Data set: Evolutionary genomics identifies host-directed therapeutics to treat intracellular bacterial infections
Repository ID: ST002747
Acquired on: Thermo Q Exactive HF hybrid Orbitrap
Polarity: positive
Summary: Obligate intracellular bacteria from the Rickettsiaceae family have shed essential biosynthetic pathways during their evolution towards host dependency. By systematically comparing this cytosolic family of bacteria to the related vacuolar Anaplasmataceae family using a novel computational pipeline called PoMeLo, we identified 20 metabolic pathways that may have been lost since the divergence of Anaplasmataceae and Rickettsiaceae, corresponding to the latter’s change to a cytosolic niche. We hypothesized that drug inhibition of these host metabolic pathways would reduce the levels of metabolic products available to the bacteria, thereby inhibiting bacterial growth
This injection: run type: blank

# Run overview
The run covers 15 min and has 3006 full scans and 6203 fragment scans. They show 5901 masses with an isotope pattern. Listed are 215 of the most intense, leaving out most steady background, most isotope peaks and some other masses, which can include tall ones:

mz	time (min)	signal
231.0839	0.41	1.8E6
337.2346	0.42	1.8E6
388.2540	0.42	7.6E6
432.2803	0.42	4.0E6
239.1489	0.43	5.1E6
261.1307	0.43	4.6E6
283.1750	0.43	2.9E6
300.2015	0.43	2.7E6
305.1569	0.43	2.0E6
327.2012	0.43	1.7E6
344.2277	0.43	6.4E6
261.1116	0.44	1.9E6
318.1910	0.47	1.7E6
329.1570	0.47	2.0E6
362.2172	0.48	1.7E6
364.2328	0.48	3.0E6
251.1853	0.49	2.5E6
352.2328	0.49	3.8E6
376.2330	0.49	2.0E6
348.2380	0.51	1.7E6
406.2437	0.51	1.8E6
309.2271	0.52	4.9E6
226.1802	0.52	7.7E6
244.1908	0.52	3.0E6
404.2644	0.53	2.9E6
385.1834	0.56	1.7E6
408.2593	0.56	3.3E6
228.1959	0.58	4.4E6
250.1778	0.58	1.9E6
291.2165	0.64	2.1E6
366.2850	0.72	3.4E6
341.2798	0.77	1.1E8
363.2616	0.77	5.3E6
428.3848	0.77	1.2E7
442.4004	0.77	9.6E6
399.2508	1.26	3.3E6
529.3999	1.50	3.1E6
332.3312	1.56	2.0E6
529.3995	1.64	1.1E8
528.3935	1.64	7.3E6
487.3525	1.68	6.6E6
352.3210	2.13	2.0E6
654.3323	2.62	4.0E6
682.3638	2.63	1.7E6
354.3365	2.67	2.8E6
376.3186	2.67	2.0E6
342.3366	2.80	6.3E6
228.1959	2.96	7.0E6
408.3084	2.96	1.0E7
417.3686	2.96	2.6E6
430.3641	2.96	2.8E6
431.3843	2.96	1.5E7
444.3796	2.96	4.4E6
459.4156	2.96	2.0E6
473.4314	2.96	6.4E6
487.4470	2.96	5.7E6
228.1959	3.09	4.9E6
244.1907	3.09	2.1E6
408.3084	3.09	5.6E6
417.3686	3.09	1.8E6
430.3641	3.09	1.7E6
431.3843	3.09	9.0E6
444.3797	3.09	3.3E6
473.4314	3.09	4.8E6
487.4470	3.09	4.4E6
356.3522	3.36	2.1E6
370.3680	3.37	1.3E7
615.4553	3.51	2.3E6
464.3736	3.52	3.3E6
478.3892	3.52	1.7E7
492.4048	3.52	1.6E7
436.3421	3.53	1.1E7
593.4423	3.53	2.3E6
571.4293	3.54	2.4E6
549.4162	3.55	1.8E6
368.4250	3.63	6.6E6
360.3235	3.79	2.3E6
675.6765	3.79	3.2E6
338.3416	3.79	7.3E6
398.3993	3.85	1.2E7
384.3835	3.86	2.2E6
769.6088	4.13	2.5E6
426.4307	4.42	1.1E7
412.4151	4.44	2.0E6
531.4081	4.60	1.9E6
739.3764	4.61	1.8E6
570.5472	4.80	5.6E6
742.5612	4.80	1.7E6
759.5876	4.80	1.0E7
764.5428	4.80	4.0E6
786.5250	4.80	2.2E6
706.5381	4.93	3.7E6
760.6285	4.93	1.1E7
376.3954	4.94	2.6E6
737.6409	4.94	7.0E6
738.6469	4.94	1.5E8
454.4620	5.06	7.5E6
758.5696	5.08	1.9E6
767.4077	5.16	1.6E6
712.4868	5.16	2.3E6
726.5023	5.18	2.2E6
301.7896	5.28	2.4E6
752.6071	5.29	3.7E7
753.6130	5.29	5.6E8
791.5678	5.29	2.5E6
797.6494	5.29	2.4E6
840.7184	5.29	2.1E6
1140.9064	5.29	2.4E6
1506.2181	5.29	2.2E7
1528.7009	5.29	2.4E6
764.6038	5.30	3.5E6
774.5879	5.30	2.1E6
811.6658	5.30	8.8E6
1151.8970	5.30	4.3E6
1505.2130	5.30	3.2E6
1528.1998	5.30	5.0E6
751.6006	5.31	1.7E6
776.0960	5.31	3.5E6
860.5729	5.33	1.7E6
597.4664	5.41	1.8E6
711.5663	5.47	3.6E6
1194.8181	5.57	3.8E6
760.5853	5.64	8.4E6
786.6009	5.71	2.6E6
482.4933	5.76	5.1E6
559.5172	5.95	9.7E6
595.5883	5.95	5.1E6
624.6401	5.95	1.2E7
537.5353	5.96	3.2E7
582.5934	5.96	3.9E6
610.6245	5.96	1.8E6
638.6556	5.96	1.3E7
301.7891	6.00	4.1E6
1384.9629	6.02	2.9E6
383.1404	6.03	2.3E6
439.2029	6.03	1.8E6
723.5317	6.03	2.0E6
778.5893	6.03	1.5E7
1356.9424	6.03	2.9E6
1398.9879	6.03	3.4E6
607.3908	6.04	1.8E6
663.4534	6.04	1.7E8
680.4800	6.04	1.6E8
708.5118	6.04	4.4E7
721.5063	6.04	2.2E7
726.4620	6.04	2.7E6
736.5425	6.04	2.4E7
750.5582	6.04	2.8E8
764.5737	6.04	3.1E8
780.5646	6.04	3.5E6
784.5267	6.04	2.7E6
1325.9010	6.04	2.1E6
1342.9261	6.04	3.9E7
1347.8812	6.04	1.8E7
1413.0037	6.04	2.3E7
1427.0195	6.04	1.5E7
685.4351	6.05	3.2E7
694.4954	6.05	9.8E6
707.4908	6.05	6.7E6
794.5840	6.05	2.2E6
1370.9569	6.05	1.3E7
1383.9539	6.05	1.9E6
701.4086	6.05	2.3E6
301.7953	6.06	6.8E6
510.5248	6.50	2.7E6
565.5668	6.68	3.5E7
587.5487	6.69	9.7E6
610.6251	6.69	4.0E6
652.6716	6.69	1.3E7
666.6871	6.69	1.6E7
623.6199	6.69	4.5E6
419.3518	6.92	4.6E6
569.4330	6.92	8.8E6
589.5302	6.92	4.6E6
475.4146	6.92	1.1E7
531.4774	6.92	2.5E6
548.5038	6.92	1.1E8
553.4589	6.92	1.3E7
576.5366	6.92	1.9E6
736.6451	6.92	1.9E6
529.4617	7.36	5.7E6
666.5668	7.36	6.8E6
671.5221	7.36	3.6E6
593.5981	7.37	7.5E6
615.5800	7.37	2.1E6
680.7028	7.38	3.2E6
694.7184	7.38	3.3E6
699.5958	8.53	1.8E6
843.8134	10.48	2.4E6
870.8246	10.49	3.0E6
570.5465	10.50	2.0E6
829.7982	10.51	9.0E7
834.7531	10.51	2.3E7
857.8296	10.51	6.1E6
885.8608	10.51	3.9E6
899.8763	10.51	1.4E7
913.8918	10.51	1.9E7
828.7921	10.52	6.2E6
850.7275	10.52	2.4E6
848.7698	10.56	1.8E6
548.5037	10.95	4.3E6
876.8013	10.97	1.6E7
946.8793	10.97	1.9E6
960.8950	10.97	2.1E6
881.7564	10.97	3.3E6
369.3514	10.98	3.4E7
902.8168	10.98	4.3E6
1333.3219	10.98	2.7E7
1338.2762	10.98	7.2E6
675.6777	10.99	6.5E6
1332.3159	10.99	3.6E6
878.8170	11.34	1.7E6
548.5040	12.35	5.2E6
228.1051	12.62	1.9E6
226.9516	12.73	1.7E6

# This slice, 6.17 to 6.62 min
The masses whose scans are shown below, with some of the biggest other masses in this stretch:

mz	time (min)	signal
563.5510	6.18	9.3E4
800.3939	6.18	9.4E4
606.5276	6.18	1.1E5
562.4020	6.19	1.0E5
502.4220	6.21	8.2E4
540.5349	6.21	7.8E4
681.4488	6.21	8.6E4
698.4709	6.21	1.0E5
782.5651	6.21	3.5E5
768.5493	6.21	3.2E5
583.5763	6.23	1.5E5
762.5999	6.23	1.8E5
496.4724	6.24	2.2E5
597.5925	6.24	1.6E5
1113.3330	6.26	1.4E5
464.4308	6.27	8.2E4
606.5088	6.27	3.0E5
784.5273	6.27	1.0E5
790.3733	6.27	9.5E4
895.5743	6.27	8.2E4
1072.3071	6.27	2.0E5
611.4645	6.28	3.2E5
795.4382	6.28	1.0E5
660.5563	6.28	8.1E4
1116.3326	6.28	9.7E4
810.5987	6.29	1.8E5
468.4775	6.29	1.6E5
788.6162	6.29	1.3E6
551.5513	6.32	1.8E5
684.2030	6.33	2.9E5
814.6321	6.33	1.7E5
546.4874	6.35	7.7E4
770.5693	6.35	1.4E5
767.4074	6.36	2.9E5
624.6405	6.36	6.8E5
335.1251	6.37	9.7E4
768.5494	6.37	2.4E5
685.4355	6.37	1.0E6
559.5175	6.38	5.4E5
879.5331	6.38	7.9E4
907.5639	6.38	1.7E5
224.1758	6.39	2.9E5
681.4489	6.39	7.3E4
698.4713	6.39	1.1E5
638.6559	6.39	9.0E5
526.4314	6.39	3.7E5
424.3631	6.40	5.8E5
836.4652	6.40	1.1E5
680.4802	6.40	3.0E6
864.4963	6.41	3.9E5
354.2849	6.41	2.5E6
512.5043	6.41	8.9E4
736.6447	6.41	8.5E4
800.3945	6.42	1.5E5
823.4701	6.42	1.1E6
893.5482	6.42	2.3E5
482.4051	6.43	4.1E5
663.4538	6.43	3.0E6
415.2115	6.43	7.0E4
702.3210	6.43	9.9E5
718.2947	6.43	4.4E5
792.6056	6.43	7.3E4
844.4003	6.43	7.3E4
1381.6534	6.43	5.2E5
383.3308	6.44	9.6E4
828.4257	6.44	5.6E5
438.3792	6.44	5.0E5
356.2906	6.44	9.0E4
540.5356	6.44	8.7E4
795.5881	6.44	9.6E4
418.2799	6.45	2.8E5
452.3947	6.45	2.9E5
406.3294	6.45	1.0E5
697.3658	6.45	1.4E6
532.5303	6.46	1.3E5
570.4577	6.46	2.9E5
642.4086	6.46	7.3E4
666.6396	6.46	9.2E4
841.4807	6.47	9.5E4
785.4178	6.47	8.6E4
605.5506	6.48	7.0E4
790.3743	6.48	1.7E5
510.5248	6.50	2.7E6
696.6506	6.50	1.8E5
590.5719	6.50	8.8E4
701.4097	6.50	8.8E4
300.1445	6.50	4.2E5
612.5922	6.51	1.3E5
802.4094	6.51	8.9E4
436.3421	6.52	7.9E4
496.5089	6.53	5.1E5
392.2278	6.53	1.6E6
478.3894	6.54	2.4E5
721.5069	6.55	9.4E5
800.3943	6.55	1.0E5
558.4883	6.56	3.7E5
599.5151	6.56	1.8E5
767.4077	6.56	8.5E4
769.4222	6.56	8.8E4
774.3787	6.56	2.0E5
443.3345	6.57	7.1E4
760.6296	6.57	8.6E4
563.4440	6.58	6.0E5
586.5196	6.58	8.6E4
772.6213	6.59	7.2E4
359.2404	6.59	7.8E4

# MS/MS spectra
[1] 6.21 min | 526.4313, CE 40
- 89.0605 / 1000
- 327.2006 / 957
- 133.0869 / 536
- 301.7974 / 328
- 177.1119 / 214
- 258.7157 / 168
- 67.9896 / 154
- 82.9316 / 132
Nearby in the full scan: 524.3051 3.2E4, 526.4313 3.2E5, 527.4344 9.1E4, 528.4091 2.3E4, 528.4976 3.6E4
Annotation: Tentative composition C27H60NO8+. A better scan would help confirm this.

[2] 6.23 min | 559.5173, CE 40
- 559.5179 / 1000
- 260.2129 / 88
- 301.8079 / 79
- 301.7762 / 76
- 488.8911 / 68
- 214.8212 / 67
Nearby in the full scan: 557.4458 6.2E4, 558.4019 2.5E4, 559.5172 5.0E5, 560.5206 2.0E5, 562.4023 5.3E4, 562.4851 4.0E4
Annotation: Reads as inorganic or metal-containing ion. Estimated probability 0.65.

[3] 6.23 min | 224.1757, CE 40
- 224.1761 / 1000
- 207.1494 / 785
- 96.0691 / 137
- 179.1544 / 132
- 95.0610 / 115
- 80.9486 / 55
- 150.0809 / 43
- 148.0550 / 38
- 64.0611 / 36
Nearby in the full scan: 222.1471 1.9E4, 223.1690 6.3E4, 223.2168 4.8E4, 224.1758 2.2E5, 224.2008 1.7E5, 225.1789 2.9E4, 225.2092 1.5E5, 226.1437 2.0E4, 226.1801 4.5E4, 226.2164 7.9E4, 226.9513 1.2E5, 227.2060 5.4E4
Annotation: Tentative composition C12H22N3O+. The call may need more than this one scan.

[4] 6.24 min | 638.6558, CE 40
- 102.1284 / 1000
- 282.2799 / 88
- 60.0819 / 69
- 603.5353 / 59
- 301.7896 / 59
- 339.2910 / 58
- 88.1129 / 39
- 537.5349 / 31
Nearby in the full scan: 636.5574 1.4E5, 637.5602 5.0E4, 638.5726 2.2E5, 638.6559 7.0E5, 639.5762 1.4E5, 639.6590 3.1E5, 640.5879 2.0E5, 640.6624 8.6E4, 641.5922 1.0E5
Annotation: Low-mass fragments fit 102.1284 C6H16N+. Formula candidates: C40H84N3O2+, score 0.27. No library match.

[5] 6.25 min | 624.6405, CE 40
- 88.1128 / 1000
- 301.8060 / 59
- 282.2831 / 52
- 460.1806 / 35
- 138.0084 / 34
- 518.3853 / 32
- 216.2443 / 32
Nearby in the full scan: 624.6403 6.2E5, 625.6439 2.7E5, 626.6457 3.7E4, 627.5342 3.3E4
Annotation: Low-mass fragments fit 88.1128 C5H14N+. Formula candidates: C39H82N3O2+, score 0.26. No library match.

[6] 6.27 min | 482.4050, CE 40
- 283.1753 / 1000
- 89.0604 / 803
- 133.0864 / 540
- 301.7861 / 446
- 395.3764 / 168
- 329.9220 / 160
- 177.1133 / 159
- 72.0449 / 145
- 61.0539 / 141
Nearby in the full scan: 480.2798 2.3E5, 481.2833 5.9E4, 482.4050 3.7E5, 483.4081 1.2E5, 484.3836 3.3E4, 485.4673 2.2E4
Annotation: Ion C25H56NO7+, likely [M+NH4]+ of C25H52O7; structure open.

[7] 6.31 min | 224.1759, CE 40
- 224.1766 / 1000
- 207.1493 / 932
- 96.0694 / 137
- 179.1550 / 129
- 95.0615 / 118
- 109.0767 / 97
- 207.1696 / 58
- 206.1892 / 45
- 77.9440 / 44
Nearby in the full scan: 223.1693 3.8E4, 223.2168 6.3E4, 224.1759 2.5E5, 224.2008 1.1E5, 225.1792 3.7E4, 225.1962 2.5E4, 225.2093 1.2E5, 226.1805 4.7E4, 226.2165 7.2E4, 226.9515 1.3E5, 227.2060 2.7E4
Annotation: Tentative composition C12H22N3O+. The call may need more than this one scan.

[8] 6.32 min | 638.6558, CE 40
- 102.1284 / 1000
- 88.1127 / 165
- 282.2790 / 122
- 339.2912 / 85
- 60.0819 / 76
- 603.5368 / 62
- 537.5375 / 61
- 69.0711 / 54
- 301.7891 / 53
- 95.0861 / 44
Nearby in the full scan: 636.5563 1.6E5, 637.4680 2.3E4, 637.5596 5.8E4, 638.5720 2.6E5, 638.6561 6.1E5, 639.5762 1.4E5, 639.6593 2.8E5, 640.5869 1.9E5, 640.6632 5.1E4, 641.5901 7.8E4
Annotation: Low-mass fragments fit 102.1284 C6H16N+, 88.1127 C5H14N+. Formula candidates: C40H84N3O2+, score 0.24. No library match.

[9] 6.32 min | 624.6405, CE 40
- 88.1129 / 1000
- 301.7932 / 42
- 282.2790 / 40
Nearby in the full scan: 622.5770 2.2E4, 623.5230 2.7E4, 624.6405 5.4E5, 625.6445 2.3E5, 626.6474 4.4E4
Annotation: Low-mass fragments fit 88.1129 C5H14N+. Formula candidates: C39H82N3O2+, score 0.17. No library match.

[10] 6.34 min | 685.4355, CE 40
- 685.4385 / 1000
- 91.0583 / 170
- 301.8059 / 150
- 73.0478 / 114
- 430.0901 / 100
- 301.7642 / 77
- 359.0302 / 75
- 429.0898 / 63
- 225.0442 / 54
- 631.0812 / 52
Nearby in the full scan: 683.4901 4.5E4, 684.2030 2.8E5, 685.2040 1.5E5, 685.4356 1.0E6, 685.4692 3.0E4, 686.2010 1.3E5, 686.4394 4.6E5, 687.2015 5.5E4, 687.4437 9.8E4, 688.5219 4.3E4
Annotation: Tentative composition C42H63NaO4P+. Another ion of the same compound would help confirm this.

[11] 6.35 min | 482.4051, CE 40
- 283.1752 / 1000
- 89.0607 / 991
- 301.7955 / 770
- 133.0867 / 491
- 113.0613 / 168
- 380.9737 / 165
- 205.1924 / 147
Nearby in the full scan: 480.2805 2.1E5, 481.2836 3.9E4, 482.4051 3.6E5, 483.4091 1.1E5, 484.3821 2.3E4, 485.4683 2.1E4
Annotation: Ion formula C25H56NO7+; adduct and structure open. A better scan would help confirm this.

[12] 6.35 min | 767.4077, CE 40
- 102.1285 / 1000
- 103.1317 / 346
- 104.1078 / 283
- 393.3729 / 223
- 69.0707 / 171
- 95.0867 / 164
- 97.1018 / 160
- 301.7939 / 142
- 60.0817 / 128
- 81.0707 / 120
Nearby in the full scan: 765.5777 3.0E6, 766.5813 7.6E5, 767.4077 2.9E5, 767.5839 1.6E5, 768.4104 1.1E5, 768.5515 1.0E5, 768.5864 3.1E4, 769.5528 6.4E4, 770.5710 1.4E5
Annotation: Low-mass fragments fit 104.1078 C5H14NO+, 102.1285 C6H16N+, 97.1018 C7H13+, 81.0707 C6H9+, 69.0707 C5H9+. Formula: undetermined. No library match.

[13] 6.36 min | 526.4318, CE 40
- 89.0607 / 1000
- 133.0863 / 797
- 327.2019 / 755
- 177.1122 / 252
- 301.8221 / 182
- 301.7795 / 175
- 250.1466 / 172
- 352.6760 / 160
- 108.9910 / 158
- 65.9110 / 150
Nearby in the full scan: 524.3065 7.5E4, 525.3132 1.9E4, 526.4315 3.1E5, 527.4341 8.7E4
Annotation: Ion C27H60NO8+, likely [M+NH4]+ of C27H56O8; structure open.

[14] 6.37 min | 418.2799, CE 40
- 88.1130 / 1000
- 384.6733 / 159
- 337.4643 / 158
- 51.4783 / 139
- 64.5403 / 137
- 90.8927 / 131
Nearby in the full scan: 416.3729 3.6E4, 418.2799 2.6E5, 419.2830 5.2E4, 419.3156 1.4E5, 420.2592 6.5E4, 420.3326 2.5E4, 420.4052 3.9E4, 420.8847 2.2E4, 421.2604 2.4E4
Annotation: Tentative composition C21H40NO7+. Estimated probability 0.52.
Peak formulas, by exact mass: m/z 88.1130 C5H14N+

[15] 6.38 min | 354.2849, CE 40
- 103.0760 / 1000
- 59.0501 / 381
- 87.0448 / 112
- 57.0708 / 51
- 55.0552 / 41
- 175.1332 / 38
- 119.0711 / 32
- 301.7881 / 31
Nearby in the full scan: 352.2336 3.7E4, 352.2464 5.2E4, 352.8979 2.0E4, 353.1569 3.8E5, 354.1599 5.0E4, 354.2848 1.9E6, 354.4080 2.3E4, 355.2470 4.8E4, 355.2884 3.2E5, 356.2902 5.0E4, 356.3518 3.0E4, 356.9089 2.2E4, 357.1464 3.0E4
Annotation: Ion C17H40NO6+, likely [M+NH4]+ of C17H36O6; structure open. Estimated probability 0.95. Likely class: Organooxygen compounds.
Peak formulas, by exact mass: m/z 55.0552 C4H7+ | m/z 57.0708 C4H9+ | m/z 59.0501 C3H7O+ | m/z 87.0448 C4H7O2+ | m/z 103.0760 C5H11O2+
Ranked candidates for C17H36O6 [M+NH4]+: 38% CCCCOCCOCCOCOCCOCCOCCCC | 62% none of these

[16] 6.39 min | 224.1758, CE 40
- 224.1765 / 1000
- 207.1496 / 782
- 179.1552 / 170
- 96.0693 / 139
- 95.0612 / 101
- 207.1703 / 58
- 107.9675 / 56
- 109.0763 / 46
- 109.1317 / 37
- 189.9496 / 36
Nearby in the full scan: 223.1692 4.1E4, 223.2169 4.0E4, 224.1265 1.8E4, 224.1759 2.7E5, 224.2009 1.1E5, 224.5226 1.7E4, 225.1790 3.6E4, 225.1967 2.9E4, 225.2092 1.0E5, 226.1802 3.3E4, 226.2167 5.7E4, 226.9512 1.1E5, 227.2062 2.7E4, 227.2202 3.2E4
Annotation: Ion formula C12H22N3O+; adduct and structure open. Estimated probability 0.96.
Peak formulas, by exact mass: m/z 95.0612 C5H7N2+ | m/z 109.0763 C6H9N2+ | m/z 179.1552 C11H19N2+ (loss of CH3NO) | m/z 207.1496 C12H19N2O+ (loss of NH3) | m/z 224.1765 precursor

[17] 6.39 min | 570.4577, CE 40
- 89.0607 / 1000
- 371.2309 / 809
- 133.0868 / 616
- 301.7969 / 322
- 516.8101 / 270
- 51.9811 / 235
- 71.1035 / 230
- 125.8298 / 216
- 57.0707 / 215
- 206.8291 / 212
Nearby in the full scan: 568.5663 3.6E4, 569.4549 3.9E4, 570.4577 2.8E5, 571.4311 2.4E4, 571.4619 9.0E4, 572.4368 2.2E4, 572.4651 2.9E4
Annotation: Tentative composition C29H64NO9+. Estimated probability 0.55.
Peak formulas, by exact mass: m/z 57.0707 C4H9+ | m/z 89.0607 C4H9O2+ | m/z 133.0868 C6H13O3+ | m/z 371.2309 C16H35O9+

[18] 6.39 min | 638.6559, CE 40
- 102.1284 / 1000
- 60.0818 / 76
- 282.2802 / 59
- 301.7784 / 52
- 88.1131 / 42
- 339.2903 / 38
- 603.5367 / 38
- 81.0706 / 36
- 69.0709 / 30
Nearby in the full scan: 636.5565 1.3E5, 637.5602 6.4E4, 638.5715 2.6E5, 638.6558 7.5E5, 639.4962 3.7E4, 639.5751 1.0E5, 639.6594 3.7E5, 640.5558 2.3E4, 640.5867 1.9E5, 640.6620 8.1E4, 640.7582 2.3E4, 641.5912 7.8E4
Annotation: Low-mass fragments fit 102.1284 C6H16N+. Formula candidates: C40H84N3O2+, score 0.46. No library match.

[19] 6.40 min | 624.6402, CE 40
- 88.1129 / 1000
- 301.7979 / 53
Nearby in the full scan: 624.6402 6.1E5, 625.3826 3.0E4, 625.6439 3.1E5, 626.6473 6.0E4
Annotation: Low-mass fragments fit 88.1129 C5H14N+. Formula candidates: C39H82N3O2+, score 0.27. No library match.

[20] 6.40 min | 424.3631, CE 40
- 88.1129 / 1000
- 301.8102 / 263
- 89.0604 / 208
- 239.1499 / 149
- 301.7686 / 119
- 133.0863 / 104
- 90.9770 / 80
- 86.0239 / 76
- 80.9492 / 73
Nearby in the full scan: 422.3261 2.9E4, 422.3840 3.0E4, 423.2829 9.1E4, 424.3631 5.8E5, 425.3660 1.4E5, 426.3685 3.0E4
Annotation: Tentative composition C22H50NO6+. Estimated probability 0.89.
Peak formulas, by exact mass: m/z 239.1499 C10H23O6+

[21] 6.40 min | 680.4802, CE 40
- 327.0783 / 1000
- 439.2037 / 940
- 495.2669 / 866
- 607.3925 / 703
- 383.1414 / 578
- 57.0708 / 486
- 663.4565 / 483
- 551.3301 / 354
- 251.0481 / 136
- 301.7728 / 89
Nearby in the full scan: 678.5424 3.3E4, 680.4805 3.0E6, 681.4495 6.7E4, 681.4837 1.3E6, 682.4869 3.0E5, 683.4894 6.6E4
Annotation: Tentative composition C42H67NO4P+.

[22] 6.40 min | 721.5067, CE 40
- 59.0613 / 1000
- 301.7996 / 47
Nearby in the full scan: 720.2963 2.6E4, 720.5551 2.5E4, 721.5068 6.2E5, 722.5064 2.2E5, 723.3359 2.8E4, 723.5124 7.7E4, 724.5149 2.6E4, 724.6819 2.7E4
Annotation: Tentative composition C44H70N2O4P+. Another ion of the same compound would help confirm this. Estimated probability 0.79.
Peak formulas, by exact mass: m/z 59.0613 C2H7N2+

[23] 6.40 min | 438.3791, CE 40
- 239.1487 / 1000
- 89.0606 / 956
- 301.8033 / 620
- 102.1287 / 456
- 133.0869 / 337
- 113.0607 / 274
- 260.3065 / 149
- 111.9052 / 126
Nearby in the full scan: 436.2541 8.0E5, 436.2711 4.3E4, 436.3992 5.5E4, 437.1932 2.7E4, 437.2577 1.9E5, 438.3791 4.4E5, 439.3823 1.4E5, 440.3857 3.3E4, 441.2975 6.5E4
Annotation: Tentative composition C23H52NO6+. Estimated probability 0.75. Likely class: Organooxygen compounds.
Peak formulas, by exact mass: m/z 113.0607 C6H9O2+

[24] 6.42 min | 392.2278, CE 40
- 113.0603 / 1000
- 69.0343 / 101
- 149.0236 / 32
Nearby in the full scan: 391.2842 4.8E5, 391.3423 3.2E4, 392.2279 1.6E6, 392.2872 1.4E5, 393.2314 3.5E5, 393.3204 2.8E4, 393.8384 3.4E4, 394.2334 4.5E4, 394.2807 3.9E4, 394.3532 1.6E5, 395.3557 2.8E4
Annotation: Tentatively C=C(C)C(=O)OCCOCCOCCOCCOCCOC(=O)C(=C)C (C18H30O8, [M+NH4]+). Estimated probability 0.68.
Peak formulas, by exact mass: m/z 69.0343 C4H5O+ | m/z 113.0603 C6H9O2+
Ranked candidates for C18H30O8 [M+NH4]+: 68% C=C(C)C(=O)OCCOCCOCCOCCOCCOC(=O)C(=C)C | 32% none of these

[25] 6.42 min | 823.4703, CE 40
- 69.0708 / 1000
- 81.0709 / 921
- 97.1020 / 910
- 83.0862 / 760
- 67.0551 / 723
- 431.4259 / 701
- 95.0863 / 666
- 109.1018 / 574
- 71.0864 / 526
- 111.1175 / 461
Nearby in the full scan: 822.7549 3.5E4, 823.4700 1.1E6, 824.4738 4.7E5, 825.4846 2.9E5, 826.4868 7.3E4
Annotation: Low-mass fragments fit 111.1175 C8H15+, 109.1018 C8H13+, 97.1020 C7H13+, 95.0863 C7H11+, 83.0862 C6H11+, 81.0709 C6H9+, 71.0864 C5H11+, 67.0551 C5H7+. Formula: undetermined. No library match.

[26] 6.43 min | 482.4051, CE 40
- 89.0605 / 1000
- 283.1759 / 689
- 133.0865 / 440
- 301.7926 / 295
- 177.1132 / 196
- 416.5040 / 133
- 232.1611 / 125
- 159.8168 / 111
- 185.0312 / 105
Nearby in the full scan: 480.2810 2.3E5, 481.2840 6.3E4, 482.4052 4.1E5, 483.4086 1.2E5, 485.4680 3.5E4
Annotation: Ion C25H56NO7+, likely [M+NH4]+ of C25H52O7; structure open. Estimated probability 0.90. Likely class: Organooxygen compounds.
Peak formulas, by exact mass: m/z 283.1759 C12H27O7+
Ranked candidates for C25H52O7 [M+NH4]+: 28% CCCCCCCCCCCCCOCCOCCOCCOCCOCCOCCO | 6% CCCCCCCCCCCC(C)OCCOCCOCCOCCOCCOCCO (in silico) | 66% none of these

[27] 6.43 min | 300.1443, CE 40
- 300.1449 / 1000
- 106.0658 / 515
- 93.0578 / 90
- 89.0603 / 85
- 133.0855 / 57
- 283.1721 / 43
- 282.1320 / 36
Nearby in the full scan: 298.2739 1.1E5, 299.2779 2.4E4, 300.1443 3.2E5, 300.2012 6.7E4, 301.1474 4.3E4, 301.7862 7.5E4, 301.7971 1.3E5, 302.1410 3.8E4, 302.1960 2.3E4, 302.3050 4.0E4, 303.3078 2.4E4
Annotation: Formula only (level 4): C14H21NO6, [M+H]+.
Peak formulas, by exact mass: m/z 89.0603 C4H9O2+ | m/z 93.0578 C6H7N+• | m/z 106.0658 C7H8N+ | m/z 300.1449 precursor

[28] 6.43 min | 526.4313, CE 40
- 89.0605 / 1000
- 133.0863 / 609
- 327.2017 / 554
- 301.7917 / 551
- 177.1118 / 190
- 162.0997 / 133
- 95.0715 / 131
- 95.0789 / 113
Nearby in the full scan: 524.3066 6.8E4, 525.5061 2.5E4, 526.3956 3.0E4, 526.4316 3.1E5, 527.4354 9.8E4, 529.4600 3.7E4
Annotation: Tentative composition C27H60NO8+. A better scan would help confirm this.

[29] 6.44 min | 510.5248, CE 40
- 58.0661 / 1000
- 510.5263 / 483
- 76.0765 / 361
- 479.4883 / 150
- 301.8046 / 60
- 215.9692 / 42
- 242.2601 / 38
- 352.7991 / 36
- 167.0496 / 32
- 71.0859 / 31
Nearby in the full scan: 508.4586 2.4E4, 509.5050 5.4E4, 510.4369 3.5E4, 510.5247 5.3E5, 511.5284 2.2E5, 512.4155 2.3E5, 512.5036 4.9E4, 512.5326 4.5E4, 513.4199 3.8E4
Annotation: Ion C33H68NO2+, likely [M+H]+ of C33H67NO2; structure open. Estimated probability 0.98. Likely class: Fatty Acyls.
Peak formulas, by exact mass: m/z 58.0661 C3H8N+ | m/z 76.0765 C3H10NO+ | m/z 510.5263 precursor

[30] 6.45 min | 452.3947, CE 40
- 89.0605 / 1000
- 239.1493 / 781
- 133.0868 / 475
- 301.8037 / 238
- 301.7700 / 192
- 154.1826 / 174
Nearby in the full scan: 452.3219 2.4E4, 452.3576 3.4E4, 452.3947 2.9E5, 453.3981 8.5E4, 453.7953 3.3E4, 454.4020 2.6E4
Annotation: Likely CCCCCCCCCCCCCCOCCOCCOCCOCCOCCO or a close isomer (C24H50O6, [M+NH4]+). Estimated probability 0.72. Likely class: Organooxygen compounds.

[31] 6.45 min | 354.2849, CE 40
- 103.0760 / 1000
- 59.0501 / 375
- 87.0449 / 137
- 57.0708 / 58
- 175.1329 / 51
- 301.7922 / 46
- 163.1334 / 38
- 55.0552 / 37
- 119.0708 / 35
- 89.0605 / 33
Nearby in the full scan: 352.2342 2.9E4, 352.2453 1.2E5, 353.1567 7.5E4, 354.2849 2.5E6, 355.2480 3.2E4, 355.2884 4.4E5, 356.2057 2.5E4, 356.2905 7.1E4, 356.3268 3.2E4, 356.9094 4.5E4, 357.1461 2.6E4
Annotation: Ion C17H40NO6+, likely [M+NH4]+ of C17H36O6; structure open. Estimated probability 0.95. Likely class: Organooxygen compounds.
Peak formulas, by exact mass: m/z 57.0708 C4H9+ | m/z 59.0501 C3H7O+ | m/z 87.0449 C4H7O2+ | m/z 103.0760 C5H11O2+
Ranked candidates for C17H36O6 [M+NH4]+: 38% CCCCOCCOCCOCOCCOCCOCCCC | 62% none of these

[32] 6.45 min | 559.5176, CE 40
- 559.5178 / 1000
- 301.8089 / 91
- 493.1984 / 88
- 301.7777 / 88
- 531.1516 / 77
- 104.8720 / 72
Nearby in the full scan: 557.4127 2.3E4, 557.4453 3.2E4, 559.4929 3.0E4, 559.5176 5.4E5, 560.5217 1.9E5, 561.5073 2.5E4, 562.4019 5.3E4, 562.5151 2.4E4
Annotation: Reads as inorganic or metal-containing ion. Estimated probability 0.65.

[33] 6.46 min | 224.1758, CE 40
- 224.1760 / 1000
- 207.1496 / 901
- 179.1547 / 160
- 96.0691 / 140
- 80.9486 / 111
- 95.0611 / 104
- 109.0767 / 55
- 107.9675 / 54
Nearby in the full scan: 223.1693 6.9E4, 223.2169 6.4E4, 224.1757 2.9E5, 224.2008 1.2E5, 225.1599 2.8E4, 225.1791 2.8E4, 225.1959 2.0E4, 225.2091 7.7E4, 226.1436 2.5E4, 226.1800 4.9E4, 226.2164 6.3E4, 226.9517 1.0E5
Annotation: Ion formula C12H22N3O+; adduct and structure open. Estimated probability 0.96.
Peak formulas, by exact mass: m/z 95.0611 C5H7N2+ | m/z 109.0767 C6H9N2+ | m/z 179.1547 C11H19N2+ (loss of CH3NO) | m/z 207.1496 C12H19N2O+ (loss of NH3) | m/z 224.1760 precursor

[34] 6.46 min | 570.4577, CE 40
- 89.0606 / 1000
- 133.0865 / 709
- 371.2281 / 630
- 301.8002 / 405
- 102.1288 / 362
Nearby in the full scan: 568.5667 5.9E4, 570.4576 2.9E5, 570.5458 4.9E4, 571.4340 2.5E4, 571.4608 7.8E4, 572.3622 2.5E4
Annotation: Ion formula C29H64NO9+; adduct and structure open. Estimated probability 0.95. Likely class: Organooxygen compounds. A better scan would help confirm this.
Peak formulas, by exact mass: m/z 89.0606 C4H9O2+ | m/z 133.0865 C6H13O3+

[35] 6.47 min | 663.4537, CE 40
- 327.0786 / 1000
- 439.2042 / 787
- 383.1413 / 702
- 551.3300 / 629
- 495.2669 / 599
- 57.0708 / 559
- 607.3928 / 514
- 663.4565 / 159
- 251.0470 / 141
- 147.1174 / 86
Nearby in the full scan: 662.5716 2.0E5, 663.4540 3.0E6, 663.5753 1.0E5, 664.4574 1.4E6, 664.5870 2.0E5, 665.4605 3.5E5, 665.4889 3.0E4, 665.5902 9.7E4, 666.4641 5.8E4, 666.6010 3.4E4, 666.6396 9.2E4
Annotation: Low-mass fragments fit 147.1174 C11H15+. Formula: undetermined. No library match.

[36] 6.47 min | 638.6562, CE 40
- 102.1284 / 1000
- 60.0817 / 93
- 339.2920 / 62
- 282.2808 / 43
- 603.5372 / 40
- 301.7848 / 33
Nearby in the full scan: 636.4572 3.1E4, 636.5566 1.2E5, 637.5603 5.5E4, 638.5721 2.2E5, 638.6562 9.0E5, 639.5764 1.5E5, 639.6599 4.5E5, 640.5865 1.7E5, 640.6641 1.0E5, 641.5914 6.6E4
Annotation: Low-mass fragments fit 102.1284 C6H16N+. Formula candidates: C40H84N3O2+, score 0.37. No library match.

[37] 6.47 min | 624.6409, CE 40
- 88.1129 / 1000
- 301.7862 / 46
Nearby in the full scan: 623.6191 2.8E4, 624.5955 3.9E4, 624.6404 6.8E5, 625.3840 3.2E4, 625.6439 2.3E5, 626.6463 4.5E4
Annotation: Low-mass fragments fit 88.1129 C5H14N+. Formula candidates: C39H82N3O2+, score 0.10. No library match.

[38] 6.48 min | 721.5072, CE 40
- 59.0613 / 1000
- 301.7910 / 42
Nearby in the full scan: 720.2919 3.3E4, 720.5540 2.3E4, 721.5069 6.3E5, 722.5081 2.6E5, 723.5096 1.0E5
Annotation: Tentative composition C44H70N2O4P+. Another ion of the same compound would help confirm this. Estimated probability 0.75.
Peak formulas, by exact mass: m/z 59.0613 C2H7N2+

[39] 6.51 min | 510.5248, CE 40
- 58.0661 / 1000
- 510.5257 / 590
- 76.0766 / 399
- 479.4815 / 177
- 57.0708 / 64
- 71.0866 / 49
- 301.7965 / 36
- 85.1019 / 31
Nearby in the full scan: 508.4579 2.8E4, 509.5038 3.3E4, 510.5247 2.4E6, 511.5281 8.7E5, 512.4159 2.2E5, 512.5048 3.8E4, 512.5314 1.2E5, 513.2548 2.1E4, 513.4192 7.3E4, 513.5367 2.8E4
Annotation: Ion C33H68NO2+, likely [M+H]+ of C33H67NO2; structure open. Estimated probability 0.99. Likely class: Fatty Acyls.
Peak formulas, by exact mass: m/z 57.0708 C4H9+ | m/z 58.0661 C3H8N+ | m/z 71.0866 C5H11+ | m/z 76.0766 C3H10NO+ | m/z 510.5257 precursor

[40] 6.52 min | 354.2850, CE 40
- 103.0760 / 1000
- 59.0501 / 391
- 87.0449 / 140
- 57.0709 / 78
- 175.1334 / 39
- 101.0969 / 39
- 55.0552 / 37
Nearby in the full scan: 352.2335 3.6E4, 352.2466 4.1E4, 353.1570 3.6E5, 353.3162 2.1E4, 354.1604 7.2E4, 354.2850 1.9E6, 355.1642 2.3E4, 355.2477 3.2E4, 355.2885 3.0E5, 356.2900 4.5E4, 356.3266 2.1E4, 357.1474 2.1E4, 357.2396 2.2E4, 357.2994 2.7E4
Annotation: Ion C17H40NO6+, likely [M+NH4]+ of C17H36O6; structure open. Estimated probability 0.95. Likely class: Organooxygen compounds.
Peak formulas, by exact mass: m/z 57.0709 C4H9+ | m/z 59.0501 C3H7O+ | m/z 87.0449 C4H7O2+ | m/z 103.0760 C5H11O2+
Ranked candidates for C17H36O6 [M+NH4]+: 38% CCCCOCCOCCOCOCCOCCOCCCC | 62% none of these

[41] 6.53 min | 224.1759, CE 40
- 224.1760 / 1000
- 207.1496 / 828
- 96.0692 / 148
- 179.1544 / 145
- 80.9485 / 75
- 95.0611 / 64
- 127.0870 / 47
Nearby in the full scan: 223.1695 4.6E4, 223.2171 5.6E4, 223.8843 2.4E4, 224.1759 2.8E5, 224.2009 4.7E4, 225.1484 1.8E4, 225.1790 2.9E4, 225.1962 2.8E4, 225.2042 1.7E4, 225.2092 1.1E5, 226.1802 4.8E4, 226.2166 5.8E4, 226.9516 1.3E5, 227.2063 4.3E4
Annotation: Ion formula C12H22N3O+; adduct and structure open. Estimated probability 0.96.
Peak formulas, by exact mass: m/z 95.0611 C5H7N2+ | m/z 127.0870 C6H11N2O+ (loss of C6H11N) | m/z 207.1496 C12H19N2O+ (loss of NH3) | m/z 224.1760 precursor

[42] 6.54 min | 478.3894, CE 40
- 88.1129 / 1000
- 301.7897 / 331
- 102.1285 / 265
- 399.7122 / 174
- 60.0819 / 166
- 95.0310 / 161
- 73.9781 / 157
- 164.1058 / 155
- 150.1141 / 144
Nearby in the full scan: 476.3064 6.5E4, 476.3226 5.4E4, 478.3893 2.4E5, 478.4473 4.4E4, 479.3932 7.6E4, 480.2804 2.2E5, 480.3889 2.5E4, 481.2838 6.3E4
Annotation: Tentative composition C29H52NO4+. Estimated probability 0.51. Likely class: Steroids and steroid derivatives.
Peak formulas, by exact mass: m/z 60.0819 C3H10N+ | m/z 88.1129 C5H14N+ | m/z 102.1285 C6H16N+ | m/z 150.1141 C6H16NO3+

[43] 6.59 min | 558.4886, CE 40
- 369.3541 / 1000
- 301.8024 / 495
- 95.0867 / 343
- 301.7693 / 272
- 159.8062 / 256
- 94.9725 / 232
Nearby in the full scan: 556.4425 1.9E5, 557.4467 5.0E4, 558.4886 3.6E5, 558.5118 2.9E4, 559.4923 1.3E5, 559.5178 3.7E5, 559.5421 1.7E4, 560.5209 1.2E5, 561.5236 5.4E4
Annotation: Tentative composition C36H64NO3+. A better scan would help confirm this. Estimated probability 0.72.
Peak formulas, by exact mass: m/z 95.0867 C7H11+ | m/z 369.3541 C27H45+

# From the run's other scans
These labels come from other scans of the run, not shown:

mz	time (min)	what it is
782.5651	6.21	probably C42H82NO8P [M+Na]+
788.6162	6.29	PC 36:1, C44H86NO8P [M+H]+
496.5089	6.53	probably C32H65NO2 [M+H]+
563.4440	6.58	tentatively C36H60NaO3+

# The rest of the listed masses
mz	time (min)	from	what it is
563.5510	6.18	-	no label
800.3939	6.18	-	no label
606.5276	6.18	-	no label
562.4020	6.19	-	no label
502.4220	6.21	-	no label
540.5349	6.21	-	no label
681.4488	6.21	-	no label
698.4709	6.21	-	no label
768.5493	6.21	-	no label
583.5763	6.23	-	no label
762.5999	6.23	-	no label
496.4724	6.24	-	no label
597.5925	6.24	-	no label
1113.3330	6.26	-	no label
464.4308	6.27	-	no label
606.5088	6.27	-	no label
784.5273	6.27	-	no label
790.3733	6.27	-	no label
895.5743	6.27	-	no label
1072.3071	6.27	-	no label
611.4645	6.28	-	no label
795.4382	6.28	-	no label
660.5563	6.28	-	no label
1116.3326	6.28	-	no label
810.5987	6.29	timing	probably [M+Na]+ of the molecule that gives 788.6162 (PC 36:1)
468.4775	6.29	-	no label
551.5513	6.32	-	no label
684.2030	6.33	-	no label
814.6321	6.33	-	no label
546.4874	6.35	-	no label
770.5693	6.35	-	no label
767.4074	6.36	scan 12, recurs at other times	no label (perhaps background, or a peak's tail)
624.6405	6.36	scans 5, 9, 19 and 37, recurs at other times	no label (perhaps background, or a peak's tail)
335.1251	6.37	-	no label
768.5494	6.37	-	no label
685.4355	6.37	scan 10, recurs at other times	tentatively C42H63NaO4P+ (perhaps background, or a peak's tail)
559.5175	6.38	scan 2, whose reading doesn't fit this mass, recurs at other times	no label (perhaps background, or a peak's tail)
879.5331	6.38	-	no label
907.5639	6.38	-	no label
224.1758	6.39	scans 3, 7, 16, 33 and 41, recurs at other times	tentatively C12H22N3O+ (perhaps background, or a peak's tail)
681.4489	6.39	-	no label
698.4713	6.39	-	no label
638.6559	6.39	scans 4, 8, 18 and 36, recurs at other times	no label (perhaps background, or a peak's tail)
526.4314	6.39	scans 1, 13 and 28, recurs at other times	probably C27H56O8 [M+NH4]+ (perhaps background, or a peak's tail)
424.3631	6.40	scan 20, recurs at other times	tentatively C22H50NO6+ (perhaps background, or a peak's tail)
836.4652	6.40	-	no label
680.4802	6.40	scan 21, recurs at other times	tentatively C42H67NO4P+ (perhaps background, or a peak's tail)
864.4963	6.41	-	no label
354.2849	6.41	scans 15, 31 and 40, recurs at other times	probably C17H36O6 [M+NH4]+ (perhaps background, or a peak's tail)
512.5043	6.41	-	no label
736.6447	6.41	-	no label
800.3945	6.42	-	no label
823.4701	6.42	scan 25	no label
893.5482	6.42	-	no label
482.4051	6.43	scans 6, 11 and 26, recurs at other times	probably C25H52O7 [M+NH4]+ (perhaps background, or a peak's tail)
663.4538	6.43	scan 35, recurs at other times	no label (perhaps background, or a peak's tail)
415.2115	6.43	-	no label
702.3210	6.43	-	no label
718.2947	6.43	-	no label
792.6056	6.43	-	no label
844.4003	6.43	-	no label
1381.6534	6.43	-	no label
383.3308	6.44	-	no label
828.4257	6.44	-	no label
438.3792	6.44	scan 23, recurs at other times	tentatively C23H52NO6+ (perhaps background, or a peak's tail)
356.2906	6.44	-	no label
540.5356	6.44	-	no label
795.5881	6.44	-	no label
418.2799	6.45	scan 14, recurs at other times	tentatively C21H40NO7+ (perhaps background, or a peak's tail)
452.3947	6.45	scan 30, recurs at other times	likely CCCCCCCCCCCCCCOCCOCCOCCOCCOCCO or an isomer, C24H50O6 [M+NH4]+, usually a lab contaminant (perhaps background, or a peak's tail)
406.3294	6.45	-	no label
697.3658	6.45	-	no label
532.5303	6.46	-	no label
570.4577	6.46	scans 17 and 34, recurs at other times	tentatively C29H64NO9+ (perhaps background, or a peak's tail)
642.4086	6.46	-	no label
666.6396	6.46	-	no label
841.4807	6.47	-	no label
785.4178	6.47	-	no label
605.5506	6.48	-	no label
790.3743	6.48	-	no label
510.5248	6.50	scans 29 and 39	probably C33H67NO2 [M+H]+
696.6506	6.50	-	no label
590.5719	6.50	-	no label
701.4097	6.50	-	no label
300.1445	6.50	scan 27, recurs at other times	probably C14H21NO6 [M+H]+ (perhaps background, or a peak's tail)
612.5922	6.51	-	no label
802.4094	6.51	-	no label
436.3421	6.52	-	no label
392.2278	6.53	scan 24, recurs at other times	tentatively C=C(C)C(=O)OCCOCCOCCOCCOCCOC(=O)C(=C)C, C18H30O8 [M+NH4]+, usually a lab contaminant (perhaps background, or a peak's tail)
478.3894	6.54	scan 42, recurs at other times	tentatively C29H52NO4+ (perhaps background, or a peak's tail)
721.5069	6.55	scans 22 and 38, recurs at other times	tentatively C44H70N2O4P+ (perhaps background, or a peak's tail)
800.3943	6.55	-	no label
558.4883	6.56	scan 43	tentatively C36H64NO3+
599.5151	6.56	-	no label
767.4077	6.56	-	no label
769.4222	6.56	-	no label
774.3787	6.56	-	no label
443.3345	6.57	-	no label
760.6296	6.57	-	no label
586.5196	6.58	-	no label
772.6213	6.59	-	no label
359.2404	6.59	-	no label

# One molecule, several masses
- At 6.29 min, 2 masses probably come from one molecule, PC 36:1 (C44H86NO8P): 788.6162 [M+H]+ and 810.5987 [M+Na]+.